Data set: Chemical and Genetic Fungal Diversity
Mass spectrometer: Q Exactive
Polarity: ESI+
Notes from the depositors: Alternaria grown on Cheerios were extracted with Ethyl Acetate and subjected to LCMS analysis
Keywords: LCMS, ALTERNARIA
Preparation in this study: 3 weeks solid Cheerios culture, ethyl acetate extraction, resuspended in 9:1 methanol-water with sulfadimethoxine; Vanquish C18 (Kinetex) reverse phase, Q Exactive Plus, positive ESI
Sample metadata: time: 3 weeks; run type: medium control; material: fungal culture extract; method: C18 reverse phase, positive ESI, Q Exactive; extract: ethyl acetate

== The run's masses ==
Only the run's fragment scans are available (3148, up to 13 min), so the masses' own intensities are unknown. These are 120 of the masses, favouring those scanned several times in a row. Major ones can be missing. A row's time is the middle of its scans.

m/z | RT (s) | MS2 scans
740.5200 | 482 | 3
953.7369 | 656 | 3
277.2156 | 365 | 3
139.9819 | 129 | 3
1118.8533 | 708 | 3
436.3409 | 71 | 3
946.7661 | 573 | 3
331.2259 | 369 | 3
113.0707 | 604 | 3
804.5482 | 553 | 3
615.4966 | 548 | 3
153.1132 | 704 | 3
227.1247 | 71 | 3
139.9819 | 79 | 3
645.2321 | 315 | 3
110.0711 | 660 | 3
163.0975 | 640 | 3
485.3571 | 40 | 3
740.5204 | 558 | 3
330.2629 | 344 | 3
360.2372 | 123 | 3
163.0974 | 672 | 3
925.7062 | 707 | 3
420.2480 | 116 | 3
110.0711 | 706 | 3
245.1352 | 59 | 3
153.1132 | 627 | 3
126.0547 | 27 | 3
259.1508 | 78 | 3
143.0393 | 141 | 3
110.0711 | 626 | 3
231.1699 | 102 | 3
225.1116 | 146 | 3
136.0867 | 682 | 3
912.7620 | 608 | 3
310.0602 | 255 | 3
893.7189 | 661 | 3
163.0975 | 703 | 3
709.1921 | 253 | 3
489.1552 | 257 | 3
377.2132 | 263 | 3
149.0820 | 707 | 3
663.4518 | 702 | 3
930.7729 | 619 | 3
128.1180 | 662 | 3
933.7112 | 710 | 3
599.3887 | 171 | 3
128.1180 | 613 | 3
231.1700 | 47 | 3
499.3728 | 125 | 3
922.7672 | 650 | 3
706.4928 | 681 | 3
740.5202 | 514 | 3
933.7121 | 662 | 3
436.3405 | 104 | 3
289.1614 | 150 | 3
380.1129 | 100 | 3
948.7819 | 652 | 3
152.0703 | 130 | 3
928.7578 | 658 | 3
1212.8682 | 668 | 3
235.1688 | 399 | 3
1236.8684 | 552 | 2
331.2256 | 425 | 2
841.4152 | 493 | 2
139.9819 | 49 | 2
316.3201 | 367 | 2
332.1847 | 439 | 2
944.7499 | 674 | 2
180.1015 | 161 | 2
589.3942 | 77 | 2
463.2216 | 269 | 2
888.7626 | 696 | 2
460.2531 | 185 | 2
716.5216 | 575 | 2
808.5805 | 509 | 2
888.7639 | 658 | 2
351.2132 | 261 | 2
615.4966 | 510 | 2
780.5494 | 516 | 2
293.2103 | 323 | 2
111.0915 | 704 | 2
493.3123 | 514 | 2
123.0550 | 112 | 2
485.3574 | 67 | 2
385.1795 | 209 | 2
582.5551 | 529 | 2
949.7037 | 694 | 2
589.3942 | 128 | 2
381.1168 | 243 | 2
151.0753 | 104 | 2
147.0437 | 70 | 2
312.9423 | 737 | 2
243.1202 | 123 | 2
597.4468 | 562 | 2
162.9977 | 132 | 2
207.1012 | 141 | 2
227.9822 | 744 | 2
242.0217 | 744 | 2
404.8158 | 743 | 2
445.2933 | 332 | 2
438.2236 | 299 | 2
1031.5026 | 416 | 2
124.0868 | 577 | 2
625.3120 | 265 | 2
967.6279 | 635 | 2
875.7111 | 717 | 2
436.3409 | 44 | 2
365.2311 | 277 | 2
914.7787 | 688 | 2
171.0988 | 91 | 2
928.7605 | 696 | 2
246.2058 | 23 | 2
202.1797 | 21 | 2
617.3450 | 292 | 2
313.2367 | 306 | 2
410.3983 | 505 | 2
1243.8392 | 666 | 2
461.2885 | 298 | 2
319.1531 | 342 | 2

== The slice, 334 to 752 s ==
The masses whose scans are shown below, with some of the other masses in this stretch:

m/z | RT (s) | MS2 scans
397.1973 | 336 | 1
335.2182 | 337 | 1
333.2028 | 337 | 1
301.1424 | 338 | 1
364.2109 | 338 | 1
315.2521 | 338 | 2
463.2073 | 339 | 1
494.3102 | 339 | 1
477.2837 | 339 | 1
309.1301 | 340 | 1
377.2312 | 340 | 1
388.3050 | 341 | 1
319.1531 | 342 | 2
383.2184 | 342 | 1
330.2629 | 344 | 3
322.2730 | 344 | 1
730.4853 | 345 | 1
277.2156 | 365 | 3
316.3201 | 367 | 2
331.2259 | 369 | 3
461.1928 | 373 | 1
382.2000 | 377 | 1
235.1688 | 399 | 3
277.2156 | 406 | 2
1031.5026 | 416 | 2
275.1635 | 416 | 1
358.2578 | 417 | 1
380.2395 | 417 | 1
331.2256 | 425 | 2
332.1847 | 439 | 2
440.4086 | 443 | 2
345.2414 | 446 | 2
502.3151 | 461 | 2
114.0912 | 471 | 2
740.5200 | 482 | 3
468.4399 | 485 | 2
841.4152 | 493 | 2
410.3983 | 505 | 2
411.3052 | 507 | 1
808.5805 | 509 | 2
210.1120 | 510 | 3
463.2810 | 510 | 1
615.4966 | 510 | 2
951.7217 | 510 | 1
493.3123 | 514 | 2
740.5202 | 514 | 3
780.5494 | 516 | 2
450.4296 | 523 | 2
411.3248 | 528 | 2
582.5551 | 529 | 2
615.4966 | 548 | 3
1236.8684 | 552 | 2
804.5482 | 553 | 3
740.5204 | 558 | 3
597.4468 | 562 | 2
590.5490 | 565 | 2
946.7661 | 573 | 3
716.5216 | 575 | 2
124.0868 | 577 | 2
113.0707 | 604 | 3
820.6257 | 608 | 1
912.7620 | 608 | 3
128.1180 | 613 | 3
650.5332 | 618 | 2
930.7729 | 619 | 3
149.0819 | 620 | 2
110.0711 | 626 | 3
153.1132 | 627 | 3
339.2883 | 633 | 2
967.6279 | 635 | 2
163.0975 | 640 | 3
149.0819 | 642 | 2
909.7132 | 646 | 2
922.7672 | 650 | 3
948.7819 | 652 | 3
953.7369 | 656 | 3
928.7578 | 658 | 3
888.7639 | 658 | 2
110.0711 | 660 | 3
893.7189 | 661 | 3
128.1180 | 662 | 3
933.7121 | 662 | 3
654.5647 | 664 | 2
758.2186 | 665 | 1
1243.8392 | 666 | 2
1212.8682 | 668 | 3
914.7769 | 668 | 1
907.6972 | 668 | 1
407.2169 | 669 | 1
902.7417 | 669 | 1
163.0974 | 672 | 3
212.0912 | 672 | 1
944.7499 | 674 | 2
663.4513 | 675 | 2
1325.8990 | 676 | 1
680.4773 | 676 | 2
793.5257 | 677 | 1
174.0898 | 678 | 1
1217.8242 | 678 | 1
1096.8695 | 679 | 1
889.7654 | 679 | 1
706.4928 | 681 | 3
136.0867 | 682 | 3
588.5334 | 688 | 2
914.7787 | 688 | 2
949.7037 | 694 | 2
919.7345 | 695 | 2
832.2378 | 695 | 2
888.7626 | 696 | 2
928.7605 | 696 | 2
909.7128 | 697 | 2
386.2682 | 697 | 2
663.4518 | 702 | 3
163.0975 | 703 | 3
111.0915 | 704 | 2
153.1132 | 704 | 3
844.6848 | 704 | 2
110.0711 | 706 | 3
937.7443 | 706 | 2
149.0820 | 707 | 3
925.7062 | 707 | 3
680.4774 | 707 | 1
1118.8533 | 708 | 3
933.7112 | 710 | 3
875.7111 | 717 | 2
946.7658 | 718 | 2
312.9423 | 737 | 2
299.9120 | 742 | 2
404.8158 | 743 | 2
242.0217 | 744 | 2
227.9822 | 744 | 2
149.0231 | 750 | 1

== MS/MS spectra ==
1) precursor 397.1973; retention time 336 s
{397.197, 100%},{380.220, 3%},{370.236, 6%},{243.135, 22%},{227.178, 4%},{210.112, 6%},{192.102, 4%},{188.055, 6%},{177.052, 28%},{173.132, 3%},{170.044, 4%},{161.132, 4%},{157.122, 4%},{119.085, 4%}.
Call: Likely formula C22H30O5 ([M+Na]+, ion C22H30NaO5+). Confidence 0.86.
Annotated peaks:
  397.197 C22H30NaO5+ (precursor)
  243.135 C14H20NaO2+
  227.178 C17H23+
  177.052 C8H10NaO3+
  173.132 C13H17+
  161.132 C12H17+
  157.122 C9H17O2+
  119.085 C9H11+

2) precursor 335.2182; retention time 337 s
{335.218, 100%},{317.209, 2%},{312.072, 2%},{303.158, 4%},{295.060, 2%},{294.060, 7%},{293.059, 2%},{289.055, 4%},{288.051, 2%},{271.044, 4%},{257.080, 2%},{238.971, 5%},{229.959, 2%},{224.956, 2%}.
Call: Likely formula C18H32O4 ([M+Na]+, ion C18H32NaO4+).

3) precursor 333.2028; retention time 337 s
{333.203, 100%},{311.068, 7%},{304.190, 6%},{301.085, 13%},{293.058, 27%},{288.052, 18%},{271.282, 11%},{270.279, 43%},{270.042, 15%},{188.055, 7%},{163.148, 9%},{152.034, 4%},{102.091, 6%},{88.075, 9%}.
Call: Ion formula probably C18H30NaO4+. This ion alone may not settle the call.

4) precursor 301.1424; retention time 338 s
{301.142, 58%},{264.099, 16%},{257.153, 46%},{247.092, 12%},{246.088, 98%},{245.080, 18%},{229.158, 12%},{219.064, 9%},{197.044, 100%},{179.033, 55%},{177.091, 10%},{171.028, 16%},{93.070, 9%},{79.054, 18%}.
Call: Ion formula probably C18H21O4+. Confidence 0.78.
Annotated peaks:
  301.142 C18H21O4+ (precursor)
  257.153 C17H21O2+ loss of CO2
  246.088 C14H14O4+•
  245.080 C14H13O4+ loss of C4H8
  229.158 C16H21O+ loss of C2O3
  219.064 C12H11O4+ loss of C6H10
  179.033 C9H7O4+
  177.091 C11H13O2+
  93.070 C7H9+
  79.054 C6H7+

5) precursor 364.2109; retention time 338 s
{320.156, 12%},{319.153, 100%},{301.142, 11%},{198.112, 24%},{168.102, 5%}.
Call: Ion formula probably C20H30NO5+. Confidence 0.63.
Annotated peaks:
  319.153 C18H23O5+ loss of C2H7N
  301.142 C18H21O4+
  198.112 C10H16NO3+
  168.102 C9H14NO2+

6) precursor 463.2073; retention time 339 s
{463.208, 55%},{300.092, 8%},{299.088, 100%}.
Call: Ion formula probably C26H32NaO6+. Confidence 0.64.
Annotated peaks:
  463.208 C26H32NaO6+ (precursor)
  299.088 C15H16NaO5+

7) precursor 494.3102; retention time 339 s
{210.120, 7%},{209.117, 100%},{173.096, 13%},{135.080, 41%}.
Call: [M+NH4]+ of C27H40O7, probably CCCCOCCOCC(O)COc1ccc(C(C)(C)c2ccc(OCC(O)CO)cc2)cc1. Confidence 0.78. Class: Benzene and substituted derivatives.
Annotated peaks:
  209.117 C12H17O3+ from *C(C)(C)c1ccc(OCC(O)CO)cc1
  173.096 C12H13O+
  135.080 C9H11O+
Candidates for C27H40O7 [M+NH4]+, with the chance of each:
  CCCCOCCOCC(O)COc1ccc(C(C)(C)c2ccc(OCC(O)CO)cc2)cc1 (0.78)
  other (0.22)

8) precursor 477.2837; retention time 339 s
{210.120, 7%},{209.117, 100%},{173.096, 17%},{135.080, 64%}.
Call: Comes out with scan 7, and together they fit one molecule, C27H40O7, as [M+NH4]+ there and [M+H]+ here. [M+H]+ of C27H40O7, probably CCCCOCCOCC(O)COc1ccc(C(C)(C)c2ccc(OCC(O)CO)cc2)cc1. Confidence 0.74. Class: Benzene and substituted derivatives.
Annotated peaks:
  209.117 C12H17O3+ from *C(C)(C)c1ccc(OCC(O)CO)cc1
  173.096 C12H13O+
  135.080 C9H11O+
Candidates for C27H40O7 [M+H]+, with the chance of each:
  CCCCOCCOCC(O)COc1ccc(C(C)(C)c2ccc(OCC(O)CO)cc2)cc1 (0.74)
  other (0.26)

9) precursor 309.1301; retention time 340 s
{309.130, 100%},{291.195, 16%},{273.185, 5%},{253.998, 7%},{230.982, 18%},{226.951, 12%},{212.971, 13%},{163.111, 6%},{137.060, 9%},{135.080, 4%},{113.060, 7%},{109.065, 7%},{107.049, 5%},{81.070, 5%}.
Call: Ion formula C14H22NaO6+; adduct and structure open. This ion alone may not settle the call. Confidence 0.93.
Annotated peaks:
  309.130 C14H22NaO6+ (precursor)
  163.111 C11H15O+
  137.060 C8H9O2+
  135.080 C9H11O+
  113.060 C6H9O2+
  109.065 C7H9O+
  107.049 C7H7O+
  81.070 C6H9+

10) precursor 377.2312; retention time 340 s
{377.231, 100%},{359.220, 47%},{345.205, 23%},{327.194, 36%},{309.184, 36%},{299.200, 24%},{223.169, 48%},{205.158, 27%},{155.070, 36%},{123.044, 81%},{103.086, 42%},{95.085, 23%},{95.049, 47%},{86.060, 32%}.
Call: Likely formula C22H32O5 ([M+H]+, ion C22H33O5+). Confidence 0.90.
Annotated peaks:
  377.231 C22H33O5+ (precursor)
  359.220 C22H31O4+ loss of H2O
  345.205 C21H29O4+ loss of CH4O
  327.194 C21H27O3+
  309.184 C21H25O2+
  299.200 C20H27O2+ loss of C2H6O3
  223.169 C14H23O2+
  205.158 C14H21O+
  155.070 C8H11O3+
  123.044 C7H7O2+
  95.085 C7H11+
  95.049 C6H7O+

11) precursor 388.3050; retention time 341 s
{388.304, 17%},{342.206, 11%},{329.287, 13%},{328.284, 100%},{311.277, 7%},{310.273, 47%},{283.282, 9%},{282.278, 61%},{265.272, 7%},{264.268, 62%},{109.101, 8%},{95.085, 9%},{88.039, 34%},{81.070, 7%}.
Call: Likely formula C21H41NO5 ([M+H]+, ion C21H42NO5+). Confidence 0.80.
Annotated peaks:
  388.304 C21H42NO5+ (precursor)
  328.284 C19H38NO3+ loss of C2H4O2
  310.273 C19H36NO2+ loss of C2H6O3
  282.278 C18H36NO+
  264.268 C18H34N+
  109.101 C8H13+
  95.085 C7H11+
  88.039 C3H6NO2+
  81.070 C6H9+

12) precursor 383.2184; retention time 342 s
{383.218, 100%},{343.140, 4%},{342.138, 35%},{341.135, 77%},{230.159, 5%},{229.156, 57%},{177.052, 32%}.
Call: Likely formula C22H32O4 ([M+Na]+, ion C22H32NaO4+).

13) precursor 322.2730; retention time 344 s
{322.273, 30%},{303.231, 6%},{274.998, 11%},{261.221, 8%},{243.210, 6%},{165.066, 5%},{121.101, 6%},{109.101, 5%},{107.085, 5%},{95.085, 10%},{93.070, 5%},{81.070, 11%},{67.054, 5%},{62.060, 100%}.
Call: A weak lead: NAE 18:3, C20H35NO2, [M+H]+. Confidence 0.96.
Annotated peaks:
  322.273 C20H36NO2+ (precursor)
  261.221 C18H29O+ loss of C2H7NO
  243.210 C18H27+
  121.101 C9H13+
  109.101 C8H13+
  107.085 C8H11+
  95.085 C7H11+
  93.070 C7H9+
  81.070 C6H9+
  67.054 C5H7+
  62.060 C2H8NO+

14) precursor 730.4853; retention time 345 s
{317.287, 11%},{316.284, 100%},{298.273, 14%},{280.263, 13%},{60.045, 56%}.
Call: Candidate ion formulas, none certain: C42H68NO9+, score 0.13. Low-mass fragments fit 60.045 C2H6NO+.

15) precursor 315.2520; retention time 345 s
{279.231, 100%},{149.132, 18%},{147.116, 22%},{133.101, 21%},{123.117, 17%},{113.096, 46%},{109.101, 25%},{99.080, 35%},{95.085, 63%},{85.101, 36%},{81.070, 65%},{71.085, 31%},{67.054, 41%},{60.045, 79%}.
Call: A weak lead: FA 18:1;O2, C18H34O4, [M+H]+. Confidence 0.59.
Annotated peaks:
  279.231 C18H31O2+ loss of 2 H2O
  149.132 C11H17+
  147.116 C11H15+
  133.101 C10H13+
  123.117 C9H15+
  113.096 C7H13O+
  109.101 C8H13+
  99.080 C6H11O+
  95.085 C7H11+
  85.101 C6H13+
  81.070 C6H9+
  71.085 C5H11+
  67.054 C5H7+

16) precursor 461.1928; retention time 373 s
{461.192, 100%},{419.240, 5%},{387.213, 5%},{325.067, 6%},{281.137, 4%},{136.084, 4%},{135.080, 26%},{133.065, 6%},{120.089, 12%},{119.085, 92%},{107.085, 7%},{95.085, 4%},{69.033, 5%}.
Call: Ion C23H34KO7+; neutral C23H34O7, RDBE 7; structure open.
Annotated peaks:
  461.192 C23H34KO7+ (precursor)
  325.067 C13H18KO7+
  281.137 C15H21O5+
  135.080 C9H11O+
  133.065 C9H9O+
  119.085 C9H11+
  107.085 C8H11+
  95.085 C7H11+
  69.033 C4H5O+

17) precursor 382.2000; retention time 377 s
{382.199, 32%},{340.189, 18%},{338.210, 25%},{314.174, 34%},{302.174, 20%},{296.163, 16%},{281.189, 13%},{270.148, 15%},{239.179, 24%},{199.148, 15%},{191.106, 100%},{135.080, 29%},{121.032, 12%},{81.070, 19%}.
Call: Ion formula probably C23H28NO4+. Confidence 0.89.
Annotated peaks:
  382.199 C23H28NO4+ (precursor)
  340.189 C21H26NO3+ loss of C2H2O
  338.210 C22H28NO2+ loss of CO2
  314.174 C19H24NO3+ loss of C4H4O
  302.174 C18H24NO3+ loss of C5H4O
  296.163 C19H22NO2+ loss of C4H6O2
  281.189 C20H25O+
  270.148 C17H20NO2+
  239.179 C18H23+
  199.148 C15H19+
  191.106 C12H15O2+
  135.080 C9H11O+
  81.070 C6H9+

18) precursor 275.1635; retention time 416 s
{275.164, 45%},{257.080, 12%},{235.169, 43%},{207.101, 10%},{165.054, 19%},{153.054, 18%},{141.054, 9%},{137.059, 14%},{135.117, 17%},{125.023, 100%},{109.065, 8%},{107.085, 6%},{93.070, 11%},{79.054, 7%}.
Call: Likely formula C17H22O3 ([M+H]+, ion C17H23O3+). Confidence 0.76.
Annotated peaks:
  275.164 C17H23O3+ (precursor)
  207.101 C12H15O3+ loss of C5H8
  165.054 C9H9O3+
  153.054 C8H9O3+
  141.054 C7H9O3+
  137.059 C8H9O2+
  135.117 C10H15+
  125.023 C6H5O3+
  109.065 C7H9O+
  107.085 C8H11+
  93.070 C7H9+
  79.054 C6H7+
Candidates for C17H22O3 [M+H]+, with the chance of each:
  Cc1c(O)cc(C2C(C)C=CC3CCCCC32)oc1=O (0.24)
  CC=CC=CCCCCC=Cc1cc(O)c(C)c(=O)o1 (0.19)
  other (0.57)

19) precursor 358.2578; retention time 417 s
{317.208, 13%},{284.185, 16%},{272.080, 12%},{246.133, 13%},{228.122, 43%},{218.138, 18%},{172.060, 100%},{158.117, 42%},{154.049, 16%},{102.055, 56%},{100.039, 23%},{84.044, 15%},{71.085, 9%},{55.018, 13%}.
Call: Likely formula C19H35NO5 ([M+H]+, ion C19H36NO5+). Confidence 0.89. Class: Carboxylic acids and derivatives.
Annotated peaks:
  284.185 C15H26NO4+ loss of C4H10O
  246.133 C11H20NO5+
  228.122 C11H18NO4+
  218.138 C10H20NO4+
  172.060 C7H10NO4+
  158.117 C8H16NO2+
  154.049 C7H8NO3+
  102.055 C4H8NO2+
  100.039 C4H6NO2+
  84.044 C4H6NO+
  71.085 C5H11+
  55.018 C3H3O+

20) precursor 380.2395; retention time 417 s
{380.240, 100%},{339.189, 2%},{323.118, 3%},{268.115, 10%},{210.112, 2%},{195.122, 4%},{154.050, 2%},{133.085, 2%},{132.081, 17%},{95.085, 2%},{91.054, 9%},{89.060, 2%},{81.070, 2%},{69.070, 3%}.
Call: Elutes with scan 19, and together they fit one molecule, C19H35NO5, as [M+H]+ there and [M+Na]+ here. The ion is then C19H35NNaO5+.
Annotated peaks:
  380.240 C19H35NNaO5+ (precursor)
  268.115 C11H19NNaO5+
  210.112 C11H16NO3+
  195.122 C8H19O5+
  154.050 C7H8NO3+
  132.081 C9H10N+
  95.085 C7H11+
  91.054 C7H7+
  81.070 C6H9+
  69.070 C5H9+

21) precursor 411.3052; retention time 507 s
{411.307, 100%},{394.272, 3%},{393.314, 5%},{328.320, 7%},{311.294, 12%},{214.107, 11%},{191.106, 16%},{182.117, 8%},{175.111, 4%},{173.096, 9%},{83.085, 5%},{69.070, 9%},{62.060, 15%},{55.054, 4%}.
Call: Low-mass fragments fit 83.085 C6H11+, 69.070 C5H9+, 62.060 C2H8NO+, 55.054 C4H7+.

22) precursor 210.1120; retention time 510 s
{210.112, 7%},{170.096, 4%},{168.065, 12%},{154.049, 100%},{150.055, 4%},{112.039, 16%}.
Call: Likely formula C11H15NO3 ([M+H]+, ion C11H16NO3+). Confidence 0.88.
Annotated peaks:
  210.112 C11H16NO3+ (precursor)
  168.065 C8H10NO3+ loss of C3H6
  154.049 C7H8NO3+ loss of C4H8
  150.055 C8H8NO2+ loss of C3H8O
  112.039 C5H6NO2+ loss of C6H10O

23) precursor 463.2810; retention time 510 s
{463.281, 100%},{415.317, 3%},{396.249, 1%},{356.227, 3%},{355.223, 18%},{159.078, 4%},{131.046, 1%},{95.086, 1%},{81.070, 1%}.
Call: Likely formula C28H40O4 ([M+Na]+, ion C28H40NaO4+). This scan alone may not settle the call. Confidence 0.83.
Annotated peaks:
  463.281 C28H40NaO4+ (precursor)
  355.223 C21H32NaO3+
  159.078 C9H12NaO+
  131.046 C7H8NaO+
  95.086 C7H11+
  81.070 C6H9+
Candidates for C28H40O4 [M+Na]+, with the chance of each:
  Jiangxienone, CC(C)C(C)C=CC(C)C1CCC2C(=CC(=O)OC3(C)CCC=CC3=O)C(=O)CCC21C (0.25)
  CCCCCC=CCC1OC1C=CC(CC=CCCCC(=O)OC)OCc1ccccc1 (0.05)
  C=CC1(C)CC(O)C2(C)C(C)CCC3(CCC(=O)C32)C(C)C1OCOCc1ccccc1 (0.03)
  other (0.67)

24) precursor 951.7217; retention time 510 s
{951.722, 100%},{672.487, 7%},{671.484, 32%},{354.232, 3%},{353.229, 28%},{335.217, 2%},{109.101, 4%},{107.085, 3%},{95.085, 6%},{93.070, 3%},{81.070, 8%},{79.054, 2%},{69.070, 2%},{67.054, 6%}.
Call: Ion formula probably C57H100NaO9+.
Annotated peaks:
  951.722 C57H100NaO9+ (precursor)
  671.484 C39H68NaO7+
  353.229 C18H34NaO5+
  335.217 C18H32NaO4+
  109.101 C8H13+
  107.085 C8H11+
  95.085 C7H11+
  93.070 C7H9+
  81.070 C6H9+
  79.054 C6H7+
  69.070 C5H9+
  67.054 C5H7+

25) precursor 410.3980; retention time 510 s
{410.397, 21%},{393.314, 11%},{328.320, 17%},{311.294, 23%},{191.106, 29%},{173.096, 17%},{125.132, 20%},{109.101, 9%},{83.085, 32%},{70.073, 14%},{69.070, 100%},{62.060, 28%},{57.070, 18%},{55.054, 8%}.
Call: Likely formula C26H51NO2 ([M+H]+, ion C26H52NO2+). Confidence 0.87.
Annotated peaks:
  410.397 C26H52NO2+ (precursor)
  328.320 C20H42NO2+ loss of C6H10
  311.294 C20H39O2+ loss of C6H13N
  125.132 C9H17+
  109.101 C8H13+
  83.085 C6H11+
  69.070 C5H9+
  62.060 C2H8NO+
  57.070 C4H9+
  55.054 C4H7+

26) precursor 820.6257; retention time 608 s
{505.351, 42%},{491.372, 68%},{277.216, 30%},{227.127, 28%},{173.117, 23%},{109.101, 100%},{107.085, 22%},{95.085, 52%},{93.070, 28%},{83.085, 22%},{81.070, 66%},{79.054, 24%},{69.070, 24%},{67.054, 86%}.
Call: Low-mass fragments fit 109.101 C8H13+, 107.085 C8H11+, 95.085 C7H11+, 93.070 C7H9+, 83.085 C6H11+, 81.070 C6H9+, 79.054 C6H7+, 69.070 C5H9+, 67.054 C5H7+.

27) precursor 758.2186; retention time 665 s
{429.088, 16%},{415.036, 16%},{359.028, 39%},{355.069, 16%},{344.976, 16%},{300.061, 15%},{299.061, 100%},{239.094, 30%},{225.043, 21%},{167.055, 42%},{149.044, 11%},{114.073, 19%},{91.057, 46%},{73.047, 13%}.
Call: Reads as siloxane background ion. Confidence 0.95.

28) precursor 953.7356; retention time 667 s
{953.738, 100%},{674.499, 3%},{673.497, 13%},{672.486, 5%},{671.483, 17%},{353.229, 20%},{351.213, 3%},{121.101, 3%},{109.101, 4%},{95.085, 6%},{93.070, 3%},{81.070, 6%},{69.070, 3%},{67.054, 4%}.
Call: Ion formula probably C57H102NaO9+.
Annotated peaks:
  953.738 C57H102NaO9+ (precursor)
  671.483 C39H68NaO7+
  353.229 C18H34NaO5+
  351.213 C18H32NaO5+
  121.101 C9H13+
  109.101 C8H13+
  95.085 C7H11+
  93.070 C7H9+
  81.070 C6H9+
  69.070 C5H9+
  67.054 C5H7+

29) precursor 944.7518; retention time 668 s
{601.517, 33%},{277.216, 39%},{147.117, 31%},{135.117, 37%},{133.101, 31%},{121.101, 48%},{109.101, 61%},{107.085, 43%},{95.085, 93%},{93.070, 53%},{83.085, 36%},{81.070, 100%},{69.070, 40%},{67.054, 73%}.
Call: Low-mass fragments fit 147.117 C11H15+, 135.117 C10H15+, 133.101 C10H13+, 121.101 C9H13+, 109.101 C8H13+, 107.085 C8H11+, 95.085 C7H11+, 93.070 C7H9+, 83.085 C6H11+, 81.070 C6H9+, 69.070 C5H9+, 67.054 C5H7+.

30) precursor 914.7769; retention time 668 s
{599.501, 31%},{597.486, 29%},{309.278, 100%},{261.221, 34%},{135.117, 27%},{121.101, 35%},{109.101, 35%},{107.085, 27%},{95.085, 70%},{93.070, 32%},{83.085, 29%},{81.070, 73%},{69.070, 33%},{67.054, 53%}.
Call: Likely formula C57H100O7 ([M+NH4]+, ion C57H104NO7+). Confidence 0.93. Class: Glycerolipids.
Annotated peaks:
  599.501 C39H67O4+
  597.486 C39H65O4+
  309.278 C20H37O2+
  261.221 C18H29O+
  135.117 C10H15+
  121.101 C9H13+
  109.101 C8H13+
  107.085 C8H11+
  95.085 C7H11+
  93.070 C7H9+
  83.085 C6H11+
  81.070 C6H9+
  69.070 C5H9+
  67.054 C5H7+

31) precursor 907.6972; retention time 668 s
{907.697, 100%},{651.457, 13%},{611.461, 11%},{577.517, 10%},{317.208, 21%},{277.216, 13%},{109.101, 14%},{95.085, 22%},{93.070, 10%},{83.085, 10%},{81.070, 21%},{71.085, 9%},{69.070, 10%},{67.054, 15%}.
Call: Ion formula probably C55H96NaO8+.
Annotated peaks:
  907.697 C55H96NaO8+ (precursor)
  651.457 C39H64NaO6+
  611.461 C37H64NaO5+
  317.208 C18H30NaO3+
  277.216 C18H29O2+
  109.101 C8H13+
  95.085 C7H11+
  93.070 C7H9+
  83.085 C6H11+
  81.070 C6H9+
  71.085 C5H11+
  69.070 C5H9+
  67.054 C5H7+

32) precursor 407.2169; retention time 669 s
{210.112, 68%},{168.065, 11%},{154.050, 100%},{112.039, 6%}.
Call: Candidate ion formulas, none certain: C21H31N2O6+, score 0.61. Assuming C21H31N2O6+: fragment formulas: 210.112 C11H16NO3+, 168.065 C8H10NO3+, 154.050 C7H8NO3+, 112.039 C5H6NO2+.

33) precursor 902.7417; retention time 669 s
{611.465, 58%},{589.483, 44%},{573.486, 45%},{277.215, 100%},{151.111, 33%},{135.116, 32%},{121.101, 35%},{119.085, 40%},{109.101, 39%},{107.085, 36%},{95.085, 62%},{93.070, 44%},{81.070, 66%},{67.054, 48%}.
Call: Ion formula probably C55H100NO8+.
Annotated peaks:
  589.483 C37H65O5+
  573.486 C37H65O4+
  277.215 C18H29O2+
  151.111 C10H15O+
  135.116 C10H15+
  121.101 C9H13+
  119.085 C9H11+
  109.101 C8H13+
  107.085 C8H11+
  95.085 C7H11+
  93.070 C7H9+
  81.070 C6H9+
  67.054 C5H7+

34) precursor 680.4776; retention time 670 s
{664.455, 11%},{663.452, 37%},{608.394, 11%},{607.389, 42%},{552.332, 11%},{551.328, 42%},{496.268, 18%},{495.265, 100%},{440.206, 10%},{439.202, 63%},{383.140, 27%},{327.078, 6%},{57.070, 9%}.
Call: [M+NH4]+ of C42H63O4P, probably Tris(2,4-di-tert-butylphenyl)phosphate, CC(C)(C)c1ccc(OP(=O)(Oc2ccc(C(C)(C)C)cc2C(C)(C)C)Oc2ccc(C(C)(C)C)cc2C(C)(C)C)c(C(C)(C)C)c1. Confidence 0.86. Class: Organic phosphoric acids and derivatives.
Annotated peaks:
  663.452 C42H64O4P+ loss of NH3
  607.389 C38H56O4P+ loss of C4H11N
  551.328 C34H48O4P+
  495.265 C30H40O4P+
  439.202 C26H32O4P+
  383.140 C22H24O4P+
  327.078 C18H16O4P+
  57.070 C4H9+ from *C(C)(C)C
Candidates for C42H63O4P [M+NH4]+, with the chance of each:
  Tris(2,4-di-tert-butylphenyl)phosphate, CC(C)(C)c1ccc(OP(=O)(Oc2ccc(C(C)(C)C)cc2C(C)(C)C)Oc2ccc(C(C)(C)C)cc2C(C)(C)C)c(C(C)(C)C)c1 (0.86)
  other (0.14)

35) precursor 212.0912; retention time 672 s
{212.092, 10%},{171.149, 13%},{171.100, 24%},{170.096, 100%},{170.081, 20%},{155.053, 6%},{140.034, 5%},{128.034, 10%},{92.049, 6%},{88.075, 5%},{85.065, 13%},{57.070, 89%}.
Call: Ion formula C10H14NO4+; adduct and structure open. Some main peaks are unassigned, so the spectrum may be mixed.

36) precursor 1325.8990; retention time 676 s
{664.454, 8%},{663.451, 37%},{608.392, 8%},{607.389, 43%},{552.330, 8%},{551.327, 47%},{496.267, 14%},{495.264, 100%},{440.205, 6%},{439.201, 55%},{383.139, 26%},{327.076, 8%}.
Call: Elutes with scan 34, and together they fit one molecule, C42H63O4P, as [M+NH4]+ there and [2M+H]+ here. [2M+H]+ of C42H63O4P, probably Tris(2,4-di-tert-butylphenyl)phosphate, CC(C)(C)c1ccc(OP(=O)(Oc2ccc(C(C)(C)C)cc2C(C)(C)C)Oc2ccc(C(C)(C)C)cc2C(C)(C)C)c(C(C)(C)C)c1. Confidence 0.75. Class: Organic phosphoric acids and derivatives. This ion alone may not settle the call.
Annotated peaks:
  383.139 C22H24O4P+
  327.076 C18H16O4P+

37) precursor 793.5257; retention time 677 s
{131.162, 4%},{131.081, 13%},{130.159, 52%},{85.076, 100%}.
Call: Low-mass fragments fit 131.081 C5H11N2O2+, 130.159 C8H20N+, 85.076 C4H9N2+.

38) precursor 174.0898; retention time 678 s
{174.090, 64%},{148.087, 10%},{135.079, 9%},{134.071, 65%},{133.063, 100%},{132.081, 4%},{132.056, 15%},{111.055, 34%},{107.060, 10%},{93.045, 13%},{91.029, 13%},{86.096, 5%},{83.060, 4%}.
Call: Low-mass fragments fit 134.071 C7H8N3+, 132.056 C7H6N3+, 107.060 C6H7N2+.

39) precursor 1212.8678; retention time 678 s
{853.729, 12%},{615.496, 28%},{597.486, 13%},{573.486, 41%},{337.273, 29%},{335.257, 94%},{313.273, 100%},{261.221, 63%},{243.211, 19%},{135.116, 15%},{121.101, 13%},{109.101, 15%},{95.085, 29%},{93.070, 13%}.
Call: Tentatively CCCCCCCCCCCCCCCCCC(=O)OC1C(O)C(CO)OC(OC2OC(CO)C(O)C(O)C2OS(=O)(=O)O)C1OC(=O)C(C)CC(C)CC(C)CC(C)CC(C)CC(C)C(O)CCCCCCCCCCCCCCC or a related isomer (C64H122O17S, [M+NH4]+). Confidence 0.51.
Annotated peaks:
  853.729 C52H101O6S+
  337.273 C21H37O3+
  335.257 C21H35O3+
  313.273 C19H37O3+
  261.221 C18H29O+
  243.211 C18H27+
  135.116 C10H15+
  121.101 C9H13+
  109.101 C8H13+
  95.085 C7H11+
  93.070 C7H9+

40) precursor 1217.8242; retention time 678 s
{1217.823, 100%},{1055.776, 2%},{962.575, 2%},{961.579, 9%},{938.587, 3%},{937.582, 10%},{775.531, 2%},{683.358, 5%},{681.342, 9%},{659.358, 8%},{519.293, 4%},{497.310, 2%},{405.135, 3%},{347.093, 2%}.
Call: Ion formula probably C64H122NaO17S+. This ion alone may not settle the call.

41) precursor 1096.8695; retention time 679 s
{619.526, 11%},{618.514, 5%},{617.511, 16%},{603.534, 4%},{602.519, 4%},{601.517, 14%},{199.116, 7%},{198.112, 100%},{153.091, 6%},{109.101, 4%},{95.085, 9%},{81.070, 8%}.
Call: Low-mass fragments fit 153.091 C9H13O2+, 95.085 C7H11+, 81.070 C6H9+.

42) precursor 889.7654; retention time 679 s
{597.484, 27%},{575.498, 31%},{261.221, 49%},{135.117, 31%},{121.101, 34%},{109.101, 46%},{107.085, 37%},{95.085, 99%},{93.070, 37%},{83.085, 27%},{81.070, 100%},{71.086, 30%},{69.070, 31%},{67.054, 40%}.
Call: Ion formula probably C55H102NO7+.

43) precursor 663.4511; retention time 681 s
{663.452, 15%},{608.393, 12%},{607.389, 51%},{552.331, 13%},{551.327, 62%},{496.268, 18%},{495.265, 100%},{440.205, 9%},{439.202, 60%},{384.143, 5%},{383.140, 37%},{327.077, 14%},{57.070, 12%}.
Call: Elutes with scan 34, and the two masses fit one molecule, C42H63O4P, as [M+NH4]+ there and [M+H]+ here. Tris(2,4-di-tert-butylphenyl)phosphate, C42H63O4P, [M+H]+, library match (level 2). SMILES CC(C)(C)c1ccc(OP(=O)(Oc2ccc(C(C)(C)C)cc2C(C)(C)C)Oc2ccc(C(C)(C)C)cc2C(C)(C)C)c(C(C)(C)C)c1. Belongs to Organic acids and derivatives / Organic phosphoric acids and derivatives.
Annotated peaks:
  663.452 C42H64O4P+ (precursor)
  607.389 C38H56O4P+ loss of C4H8
  551.327 C34H48O4P+
  495.265 C30H40O4P+
  439.202 C26H32O4P+
  383.140 C22H24O4P+
  327.077 C18H16O4P+

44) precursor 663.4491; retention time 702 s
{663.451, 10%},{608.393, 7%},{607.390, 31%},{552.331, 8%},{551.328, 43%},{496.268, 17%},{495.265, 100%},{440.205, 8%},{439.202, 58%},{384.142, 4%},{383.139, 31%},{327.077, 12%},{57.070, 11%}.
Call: Tris(2,4-di-tert-butylphenyl)phosphate, C42H63O4P, [M+H]+, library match (level 2). SMILES CC(C)(C)c1ccc(OP(=O)(Oc2ccc(C(C)(C)C)cc2C(C)(C)C)Oc2ccc(C(C)(C)C)cc2C(C)(C)C)c(C(C)(C)C)c1. Compound class: Organic acids and derivatives > Organic phosphoric acids and derivatives.
Annotated peaks:
  663.451 C42H64O4P+ (precursor)
  607.390 C38H56O4P+ loss of C4H8
  551.328 C34H48O4P+
  495.265 C30H40O4P+
  439.202 C26H32O4P+
  383.139 C22H24O4P+
  327.077 C18H16O4P+

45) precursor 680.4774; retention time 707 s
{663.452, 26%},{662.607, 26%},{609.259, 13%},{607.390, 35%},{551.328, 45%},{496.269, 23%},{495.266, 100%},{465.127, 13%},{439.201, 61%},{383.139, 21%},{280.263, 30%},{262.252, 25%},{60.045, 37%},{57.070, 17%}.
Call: Comes out with scan 44, and the two masses fit one molecule, C42H63O4P, as [M+H]+ there and [M+NH4]+ here. The ion is then C42H67NO4P+.
Annotated peaks:
  663.452 C42H64O4P+ loss of NH3
  607.390 C38H56O4P+ loss of C4H11N
  551.328 C34H48O4P+
  495.266 C30H40O4P+
  383.139 C22H24O4P+
  280.263 C18H34NO+
  262.252 C18H32N+
  57.070 C4H9+

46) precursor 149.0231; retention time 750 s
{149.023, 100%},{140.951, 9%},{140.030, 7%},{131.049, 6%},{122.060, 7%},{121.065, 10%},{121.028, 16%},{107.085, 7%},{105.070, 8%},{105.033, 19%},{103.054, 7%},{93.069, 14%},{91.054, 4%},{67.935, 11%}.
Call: Ion formula C8H5O3+; adduct and structure open.

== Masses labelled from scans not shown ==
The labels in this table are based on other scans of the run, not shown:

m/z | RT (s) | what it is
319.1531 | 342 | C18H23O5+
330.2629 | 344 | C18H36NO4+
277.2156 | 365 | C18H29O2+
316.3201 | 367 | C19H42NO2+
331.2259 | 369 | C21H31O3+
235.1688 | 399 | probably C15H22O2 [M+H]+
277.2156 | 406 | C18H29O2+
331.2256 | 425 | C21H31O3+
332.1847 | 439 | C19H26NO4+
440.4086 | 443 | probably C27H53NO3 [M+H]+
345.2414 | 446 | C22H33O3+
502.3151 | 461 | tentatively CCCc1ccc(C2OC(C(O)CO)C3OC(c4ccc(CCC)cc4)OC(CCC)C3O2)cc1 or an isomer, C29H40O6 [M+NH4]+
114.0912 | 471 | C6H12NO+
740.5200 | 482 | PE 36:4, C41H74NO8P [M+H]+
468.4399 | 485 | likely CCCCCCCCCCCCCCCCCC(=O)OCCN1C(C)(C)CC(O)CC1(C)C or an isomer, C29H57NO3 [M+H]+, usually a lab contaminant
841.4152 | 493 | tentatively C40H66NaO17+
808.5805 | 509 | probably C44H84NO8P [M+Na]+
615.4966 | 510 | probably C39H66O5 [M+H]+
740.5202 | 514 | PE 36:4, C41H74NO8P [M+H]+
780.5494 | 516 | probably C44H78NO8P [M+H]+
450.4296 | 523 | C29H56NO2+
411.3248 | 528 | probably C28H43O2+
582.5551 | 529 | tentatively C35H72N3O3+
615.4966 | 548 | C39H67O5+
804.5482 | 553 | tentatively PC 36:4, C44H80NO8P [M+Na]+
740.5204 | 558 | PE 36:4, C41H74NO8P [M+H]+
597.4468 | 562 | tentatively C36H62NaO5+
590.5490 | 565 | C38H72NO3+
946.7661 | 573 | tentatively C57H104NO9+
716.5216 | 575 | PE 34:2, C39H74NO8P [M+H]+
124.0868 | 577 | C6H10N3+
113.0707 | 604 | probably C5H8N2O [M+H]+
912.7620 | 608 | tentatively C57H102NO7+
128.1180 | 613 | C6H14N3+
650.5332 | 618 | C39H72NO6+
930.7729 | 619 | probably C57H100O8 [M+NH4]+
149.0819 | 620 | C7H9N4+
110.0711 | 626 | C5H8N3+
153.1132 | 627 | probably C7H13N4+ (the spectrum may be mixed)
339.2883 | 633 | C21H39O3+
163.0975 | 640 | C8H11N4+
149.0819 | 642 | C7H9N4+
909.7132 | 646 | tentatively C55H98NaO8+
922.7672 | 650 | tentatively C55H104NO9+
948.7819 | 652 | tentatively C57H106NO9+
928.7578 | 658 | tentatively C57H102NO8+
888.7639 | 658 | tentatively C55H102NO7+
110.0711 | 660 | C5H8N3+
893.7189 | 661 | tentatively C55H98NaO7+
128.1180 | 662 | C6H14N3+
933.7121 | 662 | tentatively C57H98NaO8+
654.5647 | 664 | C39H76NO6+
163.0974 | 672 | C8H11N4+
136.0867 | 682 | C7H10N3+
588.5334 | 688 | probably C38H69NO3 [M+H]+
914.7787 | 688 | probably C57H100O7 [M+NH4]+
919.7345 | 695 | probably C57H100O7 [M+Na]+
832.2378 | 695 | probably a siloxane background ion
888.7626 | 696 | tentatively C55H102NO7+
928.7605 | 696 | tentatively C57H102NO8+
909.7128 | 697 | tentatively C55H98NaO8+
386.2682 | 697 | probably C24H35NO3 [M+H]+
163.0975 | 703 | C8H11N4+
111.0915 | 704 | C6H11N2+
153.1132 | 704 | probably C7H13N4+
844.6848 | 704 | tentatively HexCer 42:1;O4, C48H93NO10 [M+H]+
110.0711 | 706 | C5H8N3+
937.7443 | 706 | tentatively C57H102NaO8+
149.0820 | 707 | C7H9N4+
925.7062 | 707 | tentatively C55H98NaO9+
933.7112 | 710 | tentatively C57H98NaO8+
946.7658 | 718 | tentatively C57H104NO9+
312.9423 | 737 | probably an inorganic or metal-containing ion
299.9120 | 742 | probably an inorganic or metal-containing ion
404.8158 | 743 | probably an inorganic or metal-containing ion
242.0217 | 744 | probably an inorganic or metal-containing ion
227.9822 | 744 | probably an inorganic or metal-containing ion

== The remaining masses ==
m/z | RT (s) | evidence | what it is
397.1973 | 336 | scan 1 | probably C22H30O5 [M+Na]+
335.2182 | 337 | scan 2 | probably C18H32O4 [M+Na]+
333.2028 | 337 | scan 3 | tentatively C18H30NaO4+
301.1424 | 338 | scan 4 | tentatively C18H21O4+
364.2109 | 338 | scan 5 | tentatively C20H30NO5+
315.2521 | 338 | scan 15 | tentatively FA 18:1;O2, C18H34O4 [M+H]+
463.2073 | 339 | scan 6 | tentatively C26H32NaO6+
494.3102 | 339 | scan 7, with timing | probably [M+NH4]+ of the molecule that gives 477.2837 (C27H40O7), usually a lab contaminant
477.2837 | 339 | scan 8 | likely CCCCOCCOCC(O)COc1ccc(C(C)(C)c2ccc(OCC(O)CO)cc2)cc1, C27H40O7 [M+H]+, usually a lab contaminant
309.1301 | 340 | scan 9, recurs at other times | probably C14H22NaO6+ (perhaps background, or a peak's tail)
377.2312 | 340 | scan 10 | probably C22H32O5 [M+H]+
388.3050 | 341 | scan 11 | probably C21H41NO5 [M+H]+
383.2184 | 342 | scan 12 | probably C22H32O4 [M+Na]+
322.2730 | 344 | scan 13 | tentatively NAE 18:3, C20H35NO2 [M+H]+
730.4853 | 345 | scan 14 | unassigned
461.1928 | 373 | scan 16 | C23H34KO7+
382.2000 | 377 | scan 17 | tentatively C23H28NO4+
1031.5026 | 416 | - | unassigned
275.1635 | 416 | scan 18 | probably C17H22O3 [M+H]+
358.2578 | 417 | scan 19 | probably C19H35NO5 [M+H]+
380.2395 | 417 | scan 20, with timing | probably [M+Na]+ of the molecule that gives 358.2578 (C19H35NO5)
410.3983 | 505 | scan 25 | probably C26H51NO2 [M+H]+
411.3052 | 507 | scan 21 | unassigned
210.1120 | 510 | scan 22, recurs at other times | probably C11H15NO3 [M+H]+ (perhaps background, or a peak's tail)
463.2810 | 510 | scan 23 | probably C28H40O4 [M+Na]+
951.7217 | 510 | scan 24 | tentatively C57H100NaO9+
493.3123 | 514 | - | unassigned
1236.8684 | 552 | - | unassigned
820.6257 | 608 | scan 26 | unassigned
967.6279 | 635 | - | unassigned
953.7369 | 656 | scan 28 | tentatively C57H102NaO9+
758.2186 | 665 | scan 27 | probably a siloxane background ion
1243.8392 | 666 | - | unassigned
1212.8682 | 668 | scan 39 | tentatively CCCCCCCCCCCCCCCCCC(=O)OC1C(O)C(CO)OC(OC2OC(CO)C(O)C(O)C2OS(=O)(=O)O)C1OC(=O)C(C)CC(C)CC(C)CC(C)CC(C)CC(C)C(O)CCCCCCCCCCCCCCC or an isomer, C64H122O17S [M+NH4]+
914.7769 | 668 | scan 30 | probably C57H100O7 [M+NH4]+
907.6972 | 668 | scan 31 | tentatively C55H96NaO8+
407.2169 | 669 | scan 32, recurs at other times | unassigned (perhaps background, or a peak's tail)
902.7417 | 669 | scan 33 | tentatively C55H100NO8+
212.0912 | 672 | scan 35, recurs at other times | probably C10H14NO4+ (the spectrum may be mixed) (perhaps background, or a peak's tail)
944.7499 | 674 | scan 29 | unassigned
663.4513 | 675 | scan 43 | putatively Tris(2,4-di-tert-butylphenyl)phosphate, C42H63O4P [M+H]+, usually a lab contaminant
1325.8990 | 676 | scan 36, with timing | probably [2M+H]+ of the molecule that gives 663.4513 (putatively Tris(2,4-di-tert-butylphenyl)phosphate), usually a lab contaminant
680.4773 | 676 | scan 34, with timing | probably [M+NH4]+ of the molecule that gives 663.4513 (putatively Tris(2,4-di-tert-butylphenyl)phosphate), usually a lab contaminant
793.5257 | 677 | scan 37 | unassigned
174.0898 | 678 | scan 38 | unassigned
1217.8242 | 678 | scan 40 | tentatively C64H122NaO17S+
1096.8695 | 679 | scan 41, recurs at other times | unassigned (perhaps background, or a peak's tail)
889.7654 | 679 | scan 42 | perhaps an isotope peak of C55H102NO7+
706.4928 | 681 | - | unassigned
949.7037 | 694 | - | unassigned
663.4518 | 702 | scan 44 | putatively Tris(2,4-di-tert-butylphenyl)phosphate, C42H63O4P [M+H]+, usually a lab contaminant
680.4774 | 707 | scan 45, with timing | probably [M+NH4]+ of the molecule that gives 663.4518 (putatively Tris(2,4-di-tert-butylphenyl)phosphate), usually a lab contaminant
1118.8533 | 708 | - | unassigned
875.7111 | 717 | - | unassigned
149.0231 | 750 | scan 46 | probably C8H5O3+

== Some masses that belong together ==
- At 339 s, 2 masses probably come from one molecule, likely CCCCOCCOCC(O)COc1ccc(C(C)(C)c2ccc(OCC(O)CO)cc2)cc1 (C27H40O7), usually a lab contaminant: 477.2837 [M+H]+ and 494.3102 [M+NH4]+.
- At 417 s, 2 masses probably come from one molecule, C19H35NO5: 358.2578 [M+H]+ and 380.2395 [M+Na]+.
- At 675 s, 3 masses probably come from one molecule, putatively Tris(2,4-di-tert-butylphenyl)phosphate (C42H63O4P), usually a lab contaminant: 663.4513 [M+H]+, 680.4773 [M+NH4]+ and 1325.8990 [2M+H]+.
- At 702 s, 2 masses probably come from one molecule, putatively Tris(2,4-di-tert-butylphenyl)phosphate (C42H63O4P), usually a lab contaminant: 663.4518 [M+H]+ and 680.4774 [M+NH4]+.